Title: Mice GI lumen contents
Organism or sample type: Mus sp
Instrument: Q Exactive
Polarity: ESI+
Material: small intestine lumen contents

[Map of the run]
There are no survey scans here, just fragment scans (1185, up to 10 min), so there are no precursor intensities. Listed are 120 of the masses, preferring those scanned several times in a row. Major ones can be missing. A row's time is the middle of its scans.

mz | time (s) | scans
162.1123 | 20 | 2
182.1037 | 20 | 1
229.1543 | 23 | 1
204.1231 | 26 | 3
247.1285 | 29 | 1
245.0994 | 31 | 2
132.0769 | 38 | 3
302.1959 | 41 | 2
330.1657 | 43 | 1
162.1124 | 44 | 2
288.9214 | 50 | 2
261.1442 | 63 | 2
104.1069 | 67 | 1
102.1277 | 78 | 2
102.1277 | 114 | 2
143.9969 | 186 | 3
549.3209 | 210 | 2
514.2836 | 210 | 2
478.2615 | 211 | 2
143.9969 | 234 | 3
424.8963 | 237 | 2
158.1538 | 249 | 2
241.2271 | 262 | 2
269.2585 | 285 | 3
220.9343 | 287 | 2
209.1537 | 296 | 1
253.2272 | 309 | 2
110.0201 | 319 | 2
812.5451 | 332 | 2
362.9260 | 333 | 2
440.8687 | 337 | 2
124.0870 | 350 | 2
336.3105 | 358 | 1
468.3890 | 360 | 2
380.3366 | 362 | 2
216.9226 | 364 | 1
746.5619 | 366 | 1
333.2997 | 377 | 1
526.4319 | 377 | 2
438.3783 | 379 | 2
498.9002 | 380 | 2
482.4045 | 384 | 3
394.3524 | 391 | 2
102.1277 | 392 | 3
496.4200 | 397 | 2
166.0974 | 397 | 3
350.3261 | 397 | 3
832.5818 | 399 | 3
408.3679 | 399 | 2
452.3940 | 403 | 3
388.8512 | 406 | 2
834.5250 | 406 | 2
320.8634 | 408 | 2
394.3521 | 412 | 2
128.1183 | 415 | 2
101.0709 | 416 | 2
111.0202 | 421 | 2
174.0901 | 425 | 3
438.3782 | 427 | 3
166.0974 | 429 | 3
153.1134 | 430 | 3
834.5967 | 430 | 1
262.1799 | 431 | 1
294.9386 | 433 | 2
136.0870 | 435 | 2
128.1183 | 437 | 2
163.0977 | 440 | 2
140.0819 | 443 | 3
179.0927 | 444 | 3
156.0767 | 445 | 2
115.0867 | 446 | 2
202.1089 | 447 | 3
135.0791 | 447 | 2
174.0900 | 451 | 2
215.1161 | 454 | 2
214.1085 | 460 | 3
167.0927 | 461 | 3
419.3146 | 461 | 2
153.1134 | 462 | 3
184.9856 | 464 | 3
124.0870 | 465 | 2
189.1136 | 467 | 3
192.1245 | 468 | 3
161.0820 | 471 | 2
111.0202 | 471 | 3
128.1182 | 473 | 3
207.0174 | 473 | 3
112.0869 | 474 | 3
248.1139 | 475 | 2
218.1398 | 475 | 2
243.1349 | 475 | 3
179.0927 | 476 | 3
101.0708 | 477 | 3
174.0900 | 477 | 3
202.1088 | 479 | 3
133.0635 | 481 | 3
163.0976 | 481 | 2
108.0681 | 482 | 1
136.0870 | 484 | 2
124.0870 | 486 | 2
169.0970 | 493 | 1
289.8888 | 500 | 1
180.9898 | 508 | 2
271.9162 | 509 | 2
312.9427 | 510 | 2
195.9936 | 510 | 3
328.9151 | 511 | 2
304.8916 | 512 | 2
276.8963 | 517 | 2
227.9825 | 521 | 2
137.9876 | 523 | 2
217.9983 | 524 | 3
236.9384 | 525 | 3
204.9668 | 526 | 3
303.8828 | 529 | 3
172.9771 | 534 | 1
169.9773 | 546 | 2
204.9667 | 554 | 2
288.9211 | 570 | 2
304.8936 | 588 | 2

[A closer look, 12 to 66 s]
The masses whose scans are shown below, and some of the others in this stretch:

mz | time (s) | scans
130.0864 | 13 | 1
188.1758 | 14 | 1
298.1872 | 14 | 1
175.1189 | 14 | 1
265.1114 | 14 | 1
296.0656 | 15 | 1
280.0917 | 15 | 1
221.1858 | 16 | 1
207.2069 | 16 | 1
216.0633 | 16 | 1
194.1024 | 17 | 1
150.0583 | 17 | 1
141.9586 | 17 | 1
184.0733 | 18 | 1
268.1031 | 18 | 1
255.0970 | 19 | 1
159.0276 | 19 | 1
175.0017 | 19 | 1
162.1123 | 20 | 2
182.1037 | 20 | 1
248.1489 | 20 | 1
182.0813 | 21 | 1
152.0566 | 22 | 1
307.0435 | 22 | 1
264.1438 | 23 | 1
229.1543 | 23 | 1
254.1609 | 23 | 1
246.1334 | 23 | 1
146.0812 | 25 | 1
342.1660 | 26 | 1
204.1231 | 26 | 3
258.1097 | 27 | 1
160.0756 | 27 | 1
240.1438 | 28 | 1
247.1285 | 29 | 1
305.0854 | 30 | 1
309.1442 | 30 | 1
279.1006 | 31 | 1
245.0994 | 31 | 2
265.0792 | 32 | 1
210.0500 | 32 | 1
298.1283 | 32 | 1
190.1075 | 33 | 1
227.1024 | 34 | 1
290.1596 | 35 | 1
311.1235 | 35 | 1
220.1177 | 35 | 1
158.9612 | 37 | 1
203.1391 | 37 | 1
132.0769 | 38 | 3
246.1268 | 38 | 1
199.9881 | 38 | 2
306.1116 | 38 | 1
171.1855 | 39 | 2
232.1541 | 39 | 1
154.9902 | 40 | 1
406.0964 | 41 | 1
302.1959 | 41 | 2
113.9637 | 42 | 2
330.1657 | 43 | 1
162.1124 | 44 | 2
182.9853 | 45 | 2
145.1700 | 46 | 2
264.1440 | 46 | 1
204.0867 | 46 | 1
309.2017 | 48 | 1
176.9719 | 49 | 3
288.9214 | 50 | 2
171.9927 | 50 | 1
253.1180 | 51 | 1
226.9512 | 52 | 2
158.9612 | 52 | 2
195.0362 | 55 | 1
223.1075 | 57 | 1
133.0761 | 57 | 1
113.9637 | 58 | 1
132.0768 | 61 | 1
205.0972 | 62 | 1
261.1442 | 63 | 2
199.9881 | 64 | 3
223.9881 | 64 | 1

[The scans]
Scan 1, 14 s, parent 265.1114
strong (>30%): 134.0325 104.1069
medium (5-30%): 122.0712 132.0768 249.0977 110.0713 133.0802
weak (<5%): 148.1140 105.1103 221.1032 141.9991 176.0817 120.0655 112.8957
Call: Ion formula probably C12H17N4OS+. The call may need more than this one scan. Some main peaks are unassigned, so the spectrum may be mixed.

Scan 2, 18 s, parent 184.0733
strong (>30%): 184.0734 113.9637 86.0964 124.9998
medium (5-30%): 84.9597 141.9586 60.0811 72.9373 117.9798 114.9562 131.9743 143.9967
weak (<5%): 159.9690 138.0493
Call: The ion is C5H15NO4P+.

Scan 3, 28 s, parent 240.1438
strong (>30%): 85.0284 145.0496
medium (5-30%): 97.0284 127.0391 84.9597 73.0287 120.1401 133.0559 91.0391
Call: Ion C9H22NO6+, likely [M+NH4]+ of C9H18O6; structure open. Confidence 0.96. Likely class: Organooxygen compounds.
Peak formulas, by exact mass:
  73.0287: C3H5O2+
  85.0284: C4H5O2+
  91.0391: C3H7O3+
  97.0284: C5H5O2+
  127.0391: C6H7O3+
  145.0496: C6H9O4+
Candidates for C9H18O6 [M+NH4]+, with the chance of each:
  2-(hydroxymethyl)-6-propan-2-yloxyoxane-3,4,5-triol, CC(C)OC1OC(CO)C(O)C(O)C1O 0.37
  2-(hydroxymethyl)-6-propoxyoxane-3,4,5-triol, CCCOC1OC(CO)C(O)C(O)C1O 0.22
  other 0.41

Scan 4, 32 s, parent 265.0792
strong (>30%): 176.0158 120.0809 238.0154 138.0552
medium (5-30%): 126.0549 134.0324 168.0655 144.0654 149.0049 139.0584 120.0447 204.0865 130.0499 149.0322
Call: Ion formula probably C10H14N2NaO5+. This scan alone may not settle the call. Confidence 0.90.
Peak formulas, by exact mass:
  120.0447: C7H6NO+
  120.0809: C8H10N+
  126.0549: C6H8NO2+
  130.0499: C5H8NO3+
  138.0552: C7H8NO2+
  144.0654: C6H10NO3+
  149.0322: C5H6N2NaO2+
  168.0655: C8H10NO3+

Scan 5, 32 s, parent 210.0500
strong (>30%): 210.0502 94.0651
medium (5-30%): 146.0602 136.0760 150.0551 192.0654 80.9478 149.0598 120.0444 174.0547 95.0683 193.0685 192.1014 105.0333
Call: No confident formula. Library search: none.

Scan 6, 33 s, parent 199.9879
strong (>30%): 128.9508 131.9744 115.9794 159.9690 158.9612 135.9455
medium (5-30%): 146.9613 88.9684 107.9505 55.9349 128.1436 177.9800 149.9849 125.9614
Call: Likely inorganic or metal-containing ion. Confidence 0.80.

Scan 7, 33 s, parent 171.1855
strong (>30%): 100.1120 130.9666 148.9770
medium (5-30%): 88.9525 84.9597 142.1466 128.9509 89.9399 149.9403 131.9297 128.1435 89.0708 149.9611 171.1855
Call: Ion formula probably C10H23N2+. Some main peaks are unassigned, so the spectrum may be mixed.

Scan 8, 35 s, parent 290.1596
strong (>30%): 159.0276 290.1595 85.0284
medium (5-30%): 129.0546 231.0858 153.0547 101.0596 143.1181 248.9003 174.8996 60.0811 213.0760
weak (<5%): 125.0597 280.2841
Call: The ion is C13H24NO6+.

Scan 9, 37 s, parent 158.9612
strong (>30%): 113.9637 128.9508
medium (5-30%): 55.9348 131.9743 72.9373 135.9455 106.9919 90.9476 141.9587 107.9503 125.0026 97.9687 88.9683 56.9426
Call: Likely inorganic or metal-containing ion. Confidence 0.80.

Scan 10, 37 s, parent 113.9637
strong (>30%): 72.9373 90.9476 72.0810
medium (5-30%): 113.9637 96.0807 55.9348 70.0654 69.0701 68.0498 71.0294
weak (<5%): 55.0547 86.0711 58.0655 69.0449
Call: Likely iron adduct ion: FeC2H4NO+. Confidence 0.97.

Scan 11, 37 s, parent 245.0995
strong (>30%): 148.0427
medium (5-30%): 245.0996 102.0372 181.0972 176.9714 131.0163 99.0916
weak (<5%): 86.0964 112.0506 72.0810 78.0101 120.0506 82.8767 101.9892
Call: Comes out with scan 3, and the two masses fit one molecule, C9H18O6, as [M+NH4]+ there and [M+Na]+ here. The ion is then C9H18NaO6+.

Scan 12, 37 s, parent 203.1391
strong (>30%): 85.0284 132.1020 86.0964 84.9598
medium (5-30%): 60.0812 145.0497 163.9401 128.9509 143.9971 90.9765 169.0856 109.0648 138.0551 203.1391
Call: The ion is C9H19N2O3+. This scan alone may not settle the call. Confidence 0.95.
Peak formulas, by exact mass:
  60.0812: C3H10N+
  85.0284: C4H5O2+
  86.0964: C5H12N+
  109.0648: C7H9O+
  132.1020: C6H14NO2+
  203.1391: C9H19N2O3+ precursor

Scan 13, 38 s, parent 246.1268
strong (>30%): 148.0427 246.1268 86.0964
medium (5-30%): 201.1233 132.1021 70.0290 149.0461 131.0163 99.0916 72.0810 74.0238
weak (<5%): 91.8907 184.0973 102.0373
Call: Fragments with one fitting formula: 132.1021 C6H14NO2+, 99.0916 C5H11N2+, 86.0964 C5H12N+, 74.0238 C2H4NO2+, 72.0810 C4H10N+, 70.0290 C3H4NO+. Commonly read as 86.0964 (leucine or isoleucine immonium), though other structures fit. Tentative formulas, best first: C10H20N3O2S+, score 0.35. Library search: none.

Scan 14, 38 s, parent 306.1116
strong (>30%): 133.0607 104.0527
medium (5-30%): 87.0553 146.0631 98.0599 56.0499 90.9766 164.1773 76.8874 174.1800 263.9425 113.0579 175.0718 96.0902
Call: [M+H]+ of C11H19N3O5S; a weak lead is N(alpha)-acetyl-methionyl-asparagine, CSCCC(NC(C)=O)C(=O)NC(CC(N)=O)C(=O)O or something close to it. Confidence 0.66. Likely class: Carboxylic acids and derivatives.
Peak formulas, by exact mass:
  56.0499: C3H6N+
  87.0553: C3H7N2O+
  98.0599: C5H8NO+
  104.0527: C4H10NS+
  133.0607: C4H9N2O3+
  146.0631: C6H12NOS+
  175.0718: C6H11N2O4+

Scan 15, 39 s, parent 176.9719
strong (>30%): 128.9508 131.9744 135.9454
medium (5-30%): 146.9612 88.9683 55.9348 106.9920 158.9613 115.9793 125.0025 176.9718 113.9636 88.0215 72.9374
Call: Likely inorganic or metal-containing ion. Confidence 0.80.

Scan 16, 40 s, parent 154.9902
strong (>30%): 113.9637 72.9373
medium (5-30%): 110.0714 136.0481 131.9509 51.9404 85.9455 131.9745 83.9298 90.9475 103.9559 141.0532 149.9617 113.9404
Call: Likely inorganic or metal-containing ion. Confidence 0.80.

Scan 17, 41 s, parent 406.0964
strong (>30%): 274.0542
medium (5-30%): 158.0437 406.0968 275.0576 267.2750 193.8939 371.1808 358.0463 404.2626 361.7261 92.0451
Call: [M+Na]+ of C14H17N5O8, probably S-N6-succinyladenosine, O=C(O)CC(Nc1ncnc2c1ncn2C1OC(CO)C(O)C1O)C(=O)O. Confidence 0.90. Likely class: Purine nucleosides. Another ion of the same compound would help confirm this.
Peak formulas, by exact mass:
  158.0437: C5H5N5Na+
  274.0542: C9H9N5NaO4+
  406.0968: C14H17N5NaO8+ precursor

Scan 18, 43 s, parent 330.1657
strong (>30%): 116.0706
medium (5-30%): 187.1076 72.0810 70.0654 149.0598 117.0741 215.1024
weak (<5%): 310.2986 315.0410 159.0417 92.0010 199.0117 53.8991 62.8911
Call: [M+H]+ of C14H23N3O6; a weak lead is Asp-Val-Pro, CC(C)C(NC(=O)C(N)CC(=O)O)C(=O)N1CCCC1C(=O)O or something close to it. Confidence 0.66. Likely class: Carboxylic acids and derivatives.
Peak formulas, by exact mass:
  70.0654: C4H8N+
  72.0810: C4H10N+
  116.0706: C5H10NO2+
  149.0598: C9H9O2+
  187.1076: C8H15N2O3+
  215.1024: C9H15N2O4+

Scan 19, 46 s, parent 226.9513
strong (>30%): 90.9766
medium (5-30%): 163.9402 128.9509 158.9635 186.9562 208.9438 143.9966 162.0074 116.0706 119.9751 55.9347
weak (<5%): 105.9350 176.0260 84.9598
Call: Likely salt cluster ion. Confidence 0.80.

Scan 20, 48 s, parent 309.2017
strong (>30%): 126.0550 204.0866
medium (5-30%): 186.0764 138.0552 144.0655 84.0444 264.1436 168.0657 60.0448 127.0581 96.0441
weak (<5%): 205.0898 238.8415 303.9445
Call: [M+NH4]+ of C13H25NO6; a weak lead is CCCC(C)OC1OC(CO)C(O)C(O)C1NC(C)=O or something close to it. Confidence 0.52. Likely class: Organooxygen compounds.
Peak formulas, by exact mass:
  60.0448: C2H6NO+
  84.0444: C4H6NO+
  96.0441: C5H6NO+
  126.0550: C6H8NO2+
  138.0552: C7H8NO2+
  144.0655: C6H10NO3+
  168.0657: C8H10NO3+
  264.1436: C11H22NO6+
Candidates for C13H25NO6 [M+NH4]+, with the chance of each:
  CCCC(C)OC1OC(CO)C(O)C(O)C1NC(C)=O 0.24
  CCCCCOC1OC(CO)C(O)C(O)C1NC(C)=O 0.17
  CC(=O)NC1C(OCCC(C)C)OC(CO)C(O)C1O 0.06
  CCC(C)(C)OC1OC(CO)C(O)C(O)C1NC(C)=O 0.03
  other 0.50

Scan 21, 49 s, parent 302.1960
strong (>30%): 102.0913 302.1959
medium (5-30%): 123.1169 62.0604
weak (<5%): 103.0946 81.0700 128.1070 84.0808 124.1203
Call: Tentatively CC1(C)CC(OC(=O)CCC(=O)O)CC(C)(C)N1CCO (C15H27NO5, [M+H]+). Confidence 0.66.
Peak formulas, by exact mass:
  62.0604: C2H8NO+
  81.0700: C6H9+
  102.0913: C5H12NO+
  123.1169: C9H15+
  302.1959: C15H28NO5+ precursor
Candidates for C15H27NO5 [M+H]+, with the chance of each:
  CC1(C)CC(OC(=O)CCC(=O)O)CC(C)(C)N1CCO 0.66
  CC1(C)CC(O)CC(C)(C)N1CCOC(=O)CCC(=O)O 0.05
  CCON1C(C)(C)CC(OC(=O)CCC(=O)O)CC1(C)C 0.04
  CC(O)N1C(C)(C)CC(OC(=O)CCC(=O)O)CC1(C)C 0.03
  other 0.22

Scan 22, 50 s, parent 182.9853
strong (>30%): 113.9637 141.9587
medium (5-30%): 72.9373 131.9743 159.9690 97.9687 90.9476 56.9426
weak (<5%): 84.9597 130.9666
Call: Likely inorganic or metal-containing ion. Confidence 0.80.

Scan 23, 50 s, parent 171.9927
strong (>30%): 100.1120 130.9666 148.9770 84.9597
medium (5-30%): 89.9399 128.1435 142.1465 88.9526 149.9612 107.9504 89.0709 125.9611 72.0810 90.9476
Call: Likely inorganic or metal-containing ion. Confidence 0.80.

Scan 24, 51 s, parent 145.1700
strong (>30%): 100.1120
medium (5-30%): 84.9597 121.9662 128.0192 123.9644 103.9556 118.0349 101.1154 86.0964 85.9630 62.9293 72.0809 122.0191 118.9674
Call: Ion C8H21N2+, likely [M+H]+ of C8H20N2; structure open. Confidence 0.90. Likely class: Organonitrogen compounds.
Peak formulas, by exact mass:
  72.0809: C4H10N+
  86.0964: C5H12N+
  100.1120: C6H14N+
Candidates for C8H20N2 [M+H]+, with the chance of each:
  N,N'-diethylbutane-1,4-diamine, CCNCCCCNCC 0.27
  other 0.73

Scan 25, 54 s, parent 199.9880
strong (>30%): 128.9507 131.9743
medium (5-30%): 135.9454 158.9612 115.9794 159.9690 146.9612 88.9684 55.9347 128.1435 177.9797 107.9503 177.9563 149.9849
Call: Likely inorganic or metal-containing ion. Confidence 0.80.

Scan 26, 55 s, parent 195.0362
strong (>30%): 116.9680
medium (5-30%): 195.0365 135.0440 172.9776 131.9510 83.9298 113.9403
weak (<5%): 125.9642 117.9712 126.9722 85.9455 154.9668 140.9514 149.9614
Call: Likely inorganic or metal-containing ion. Confidence 0.80.

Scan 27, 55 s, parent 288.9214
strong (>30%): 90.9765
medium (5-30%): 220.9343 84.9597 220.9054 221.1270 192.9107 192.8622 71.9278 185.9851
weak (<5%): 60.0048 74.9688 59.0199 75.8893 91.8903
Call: Likely inorganic or metal-containing ion. Confidence 0.65.

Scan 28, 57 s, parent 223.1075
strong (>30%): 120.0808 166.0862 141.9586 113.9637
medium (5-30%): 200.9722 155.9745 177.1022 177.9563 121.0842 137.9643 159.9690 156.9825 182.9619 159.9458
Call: Likely Glycyl-phenylalanine, NCC(=O)NC(Cc1ccccc1)C(=O)O or a close isomer (C11H14N2O3, [M+H]+). Confidence 0.87. Likely class: Carboxylic acids and derivatives.
Peak formulas, by exact mass:
  120.0808: C8H10N+
  166.0862: C9H12NO2+
  177.1022: C10H13N2O+

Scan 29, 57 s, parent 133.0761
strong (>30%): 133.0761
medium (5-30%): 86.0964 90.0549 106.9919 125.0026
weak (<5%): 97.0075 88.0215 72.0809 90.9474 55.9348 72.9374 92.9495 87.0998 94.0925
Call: No confident formula. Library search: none.

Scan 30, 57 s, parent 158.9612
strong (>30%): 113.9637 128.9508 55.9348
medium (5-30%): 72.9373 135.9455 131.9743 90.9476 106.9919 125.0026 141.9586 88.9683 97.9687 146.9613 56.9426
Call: Likely inorganic or metal-containing ion. Confidence 0.80.

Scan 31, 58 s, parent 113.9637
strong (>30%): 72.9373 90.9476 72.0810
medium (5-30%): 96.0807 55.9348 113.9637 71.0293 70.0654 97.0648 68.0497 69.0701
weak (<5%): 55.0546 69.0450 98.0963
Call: Likely iron adduct ion: FeC2H4NO+. Confidence 0.97.

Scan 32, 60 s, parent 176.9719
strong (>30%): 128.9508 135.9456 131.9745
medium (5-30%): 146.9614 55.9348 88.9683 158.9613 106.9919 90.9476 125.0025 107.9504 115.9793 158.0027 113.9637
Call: Likely inorganic or metal-containing ion. Confidence 0.80.

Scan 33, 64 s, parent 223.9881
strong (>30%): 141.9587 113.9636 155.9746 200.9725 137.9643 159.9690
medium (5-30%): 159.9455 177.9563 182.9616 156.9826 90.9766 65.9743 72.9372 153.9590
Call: Likely inorganic or metal-containing ion. Confidence 0.80.

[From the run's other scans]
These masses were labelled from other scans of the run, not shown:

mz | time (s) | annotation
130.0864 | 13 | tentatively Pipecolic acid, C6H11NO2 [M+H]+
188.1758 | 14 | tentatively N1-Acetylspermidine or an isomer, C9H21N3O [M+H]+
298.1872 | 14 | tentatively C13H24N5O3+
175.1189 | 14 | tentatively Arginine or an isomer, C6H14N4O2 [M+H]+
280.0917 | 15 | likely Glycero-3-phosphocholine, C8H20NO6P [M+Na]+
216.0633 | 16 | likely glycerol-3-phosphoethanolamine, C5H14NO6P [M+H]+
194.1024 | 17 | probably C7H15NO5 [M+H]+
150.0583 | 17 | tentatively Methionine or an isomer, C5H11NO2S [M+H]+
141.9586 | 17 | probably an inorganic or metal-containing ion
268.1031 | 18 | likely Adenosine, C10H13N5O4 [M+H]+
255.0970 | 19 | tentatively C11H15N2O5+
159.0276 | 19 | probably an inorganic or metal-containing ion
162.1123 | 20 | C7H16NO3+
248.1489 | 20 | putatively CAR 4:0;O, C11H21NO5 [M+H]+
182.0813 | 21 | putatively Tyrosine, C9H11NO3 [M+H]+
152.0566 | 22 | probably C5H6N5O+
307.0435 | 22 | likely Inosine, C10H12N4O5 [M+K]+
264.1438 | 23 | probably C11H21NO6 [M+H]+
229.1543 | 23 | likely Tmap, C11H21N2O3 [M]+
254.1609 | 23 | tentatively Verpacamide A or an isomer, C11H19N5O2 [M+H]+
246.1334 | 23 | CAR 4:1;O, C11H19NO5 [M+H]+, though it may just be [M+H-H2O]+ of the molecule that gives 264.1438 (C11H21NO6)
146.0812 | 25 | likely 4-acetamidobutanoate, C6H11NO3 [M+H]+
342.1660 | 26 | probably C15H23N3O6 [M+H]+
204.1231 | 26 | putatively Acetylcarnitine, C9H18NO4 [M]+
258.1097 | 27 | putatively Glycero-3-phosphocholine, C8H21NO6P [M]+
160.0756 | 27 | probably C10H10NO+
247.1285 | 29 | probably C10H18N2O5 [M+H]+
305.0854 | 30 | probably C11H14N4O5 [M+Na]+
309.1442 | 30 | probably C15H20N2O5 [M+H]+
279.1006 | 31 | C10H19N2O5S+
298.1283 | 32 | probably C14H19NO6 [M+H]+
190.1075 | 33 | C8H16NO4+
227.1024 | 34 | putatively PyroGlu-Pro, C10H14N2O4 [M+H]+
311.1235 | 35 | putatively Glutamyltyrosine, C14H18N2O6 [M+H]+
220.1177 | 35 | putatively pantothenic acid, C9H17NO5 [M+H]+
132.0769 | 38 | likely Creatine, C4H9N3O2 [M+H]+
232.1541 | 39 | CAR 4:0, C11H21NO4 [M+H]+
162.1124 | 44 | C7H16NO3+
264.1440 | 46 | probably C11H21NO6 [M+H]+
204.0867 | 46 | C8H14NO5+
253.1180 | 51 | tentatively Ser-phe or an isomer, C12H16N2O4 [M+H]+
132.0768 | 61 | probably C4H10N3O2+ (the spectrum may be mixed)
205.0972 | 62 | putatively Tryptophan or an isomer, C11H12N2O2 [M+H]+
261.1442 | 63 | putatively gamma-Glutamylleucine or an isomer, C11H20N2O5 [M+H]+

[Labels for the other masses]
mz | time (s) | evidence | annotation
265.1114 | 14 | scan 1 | tentatively C12H17N4OS+ (the spectrum may be mixed)
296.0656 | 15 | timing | probably [M+K]+ of the molecule that gives 280.0917 (likely Glycero-3-phosphocholine)
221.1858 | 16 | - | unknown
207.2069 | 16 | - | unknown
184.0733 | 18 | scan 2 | probably C5H15NO4P+
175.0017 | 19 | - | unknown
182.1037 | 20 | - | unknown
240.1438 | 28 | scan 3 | probably C9H18O6 [M+NH4]+
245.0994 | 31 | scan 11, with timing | probably [M+Na]+ of the molecule that gives 240.1438 (C9H18O6)
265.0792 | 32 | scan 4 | tentatively C10H14N2NaO5+
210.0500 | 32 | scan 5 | unknown
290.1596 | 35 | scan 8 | probably C13H24NO6+
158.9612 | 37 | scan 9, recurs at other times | probably an inorganic or metal-containing ion (perhaps background, or a peak's tail)
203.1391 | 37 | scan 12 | probably C9H19N2O3+
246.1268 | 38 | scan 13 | unknown
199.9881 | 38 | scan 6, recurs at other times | probably an inorganic or metal-containing ion (perhaps background, or a peak's tail)
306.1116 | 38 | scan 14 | tentatively N(alpha)-acetyl-methionyl-asparagine or an isomer, C11H19N3O5S [M+H]+
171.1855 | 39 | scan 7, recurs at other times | tentatively C10H23N2+ (the spectrum may be mixed) (perhaps background, or a peak's tail)
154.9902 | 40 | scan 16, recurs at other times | probably an inorganic or metal-containing ion (perhaps background, or a peak's tail)
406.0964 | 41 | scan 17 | likely S-N6-succinyladenosine, C14H17N5O8 [M+Na]+
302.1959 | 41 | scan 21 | tentatively CC1(C)CC(OC(=O)CCC(=O)O)CC(C)(C)N1CCO, C15H27NO5 [M+H]+, usually a lab contaminant
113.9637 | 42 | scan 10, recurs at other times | probably an iron adduct ion (perhaps background, or a peak's tail)
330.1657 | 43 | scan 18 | tentatively Asp-Val-Pro or an isomer, C14H23N3O6 [M+H]+
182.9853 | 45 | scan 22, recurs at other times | probably an inorganic or metal-containing ion (perhaps background, or a peak's tail)
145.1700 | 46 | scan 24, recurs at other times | probably C8H20N2 [M+H]+ (perhaps background, or a peak's tail)
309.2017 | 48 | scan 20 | tentatively CCCC(C)OC1OC(CO)C(O)C(O)C1NC(C)=O or an isomer, C13H25NO6 [M+NH4]+
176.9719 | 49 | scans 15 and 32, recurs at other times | probably an inorganic or metal-containing ion (perhaps background, or a peak's tail)
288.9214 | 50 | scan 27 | probably an inorganic or metal-containing ion
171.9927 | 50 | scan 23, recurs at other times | probably an inorganic or metal-containing ion (perhaps background, or a peak's tail)
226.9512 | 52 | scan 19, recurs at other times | probably a salt cluster ion (perhaps background, or a peak's tail)
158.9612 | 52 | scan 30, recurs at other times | probably an inorganic or metal-containing ion (perhaps background, or a peak's tail)
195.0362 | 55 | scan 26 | probably an inorganic or metal-containing ion
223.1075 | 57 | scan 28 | likely Glycyl-phenylalanine or an isomer, C11H14N2O3 [M+H]+
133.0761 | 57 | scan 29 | unknown
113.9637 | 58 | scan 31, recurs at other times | probably an iron adduct ion (perhaps background, or a peak's tail)
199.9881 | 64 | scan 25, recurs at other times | probably an inorganic or metal-containing ion (perhaps background, or a peak's tail)
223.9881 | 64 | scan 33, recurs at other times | probably an inorganic or metal-containing ion (perhaps background, or a peak's tail)

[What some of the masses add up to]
- At 15 s, 2 masses probably come from one molecule, likely Glycero-3-phosphocholine (C8H20NO6P): 280.0917 [M+Na]+ and 296.0656 [M+K]+.
- At 28 s, 2 masses probably come from one molecule, C9H18O6: 240.1438 [M+NH4]+ and 245.0994 [M+Na]+.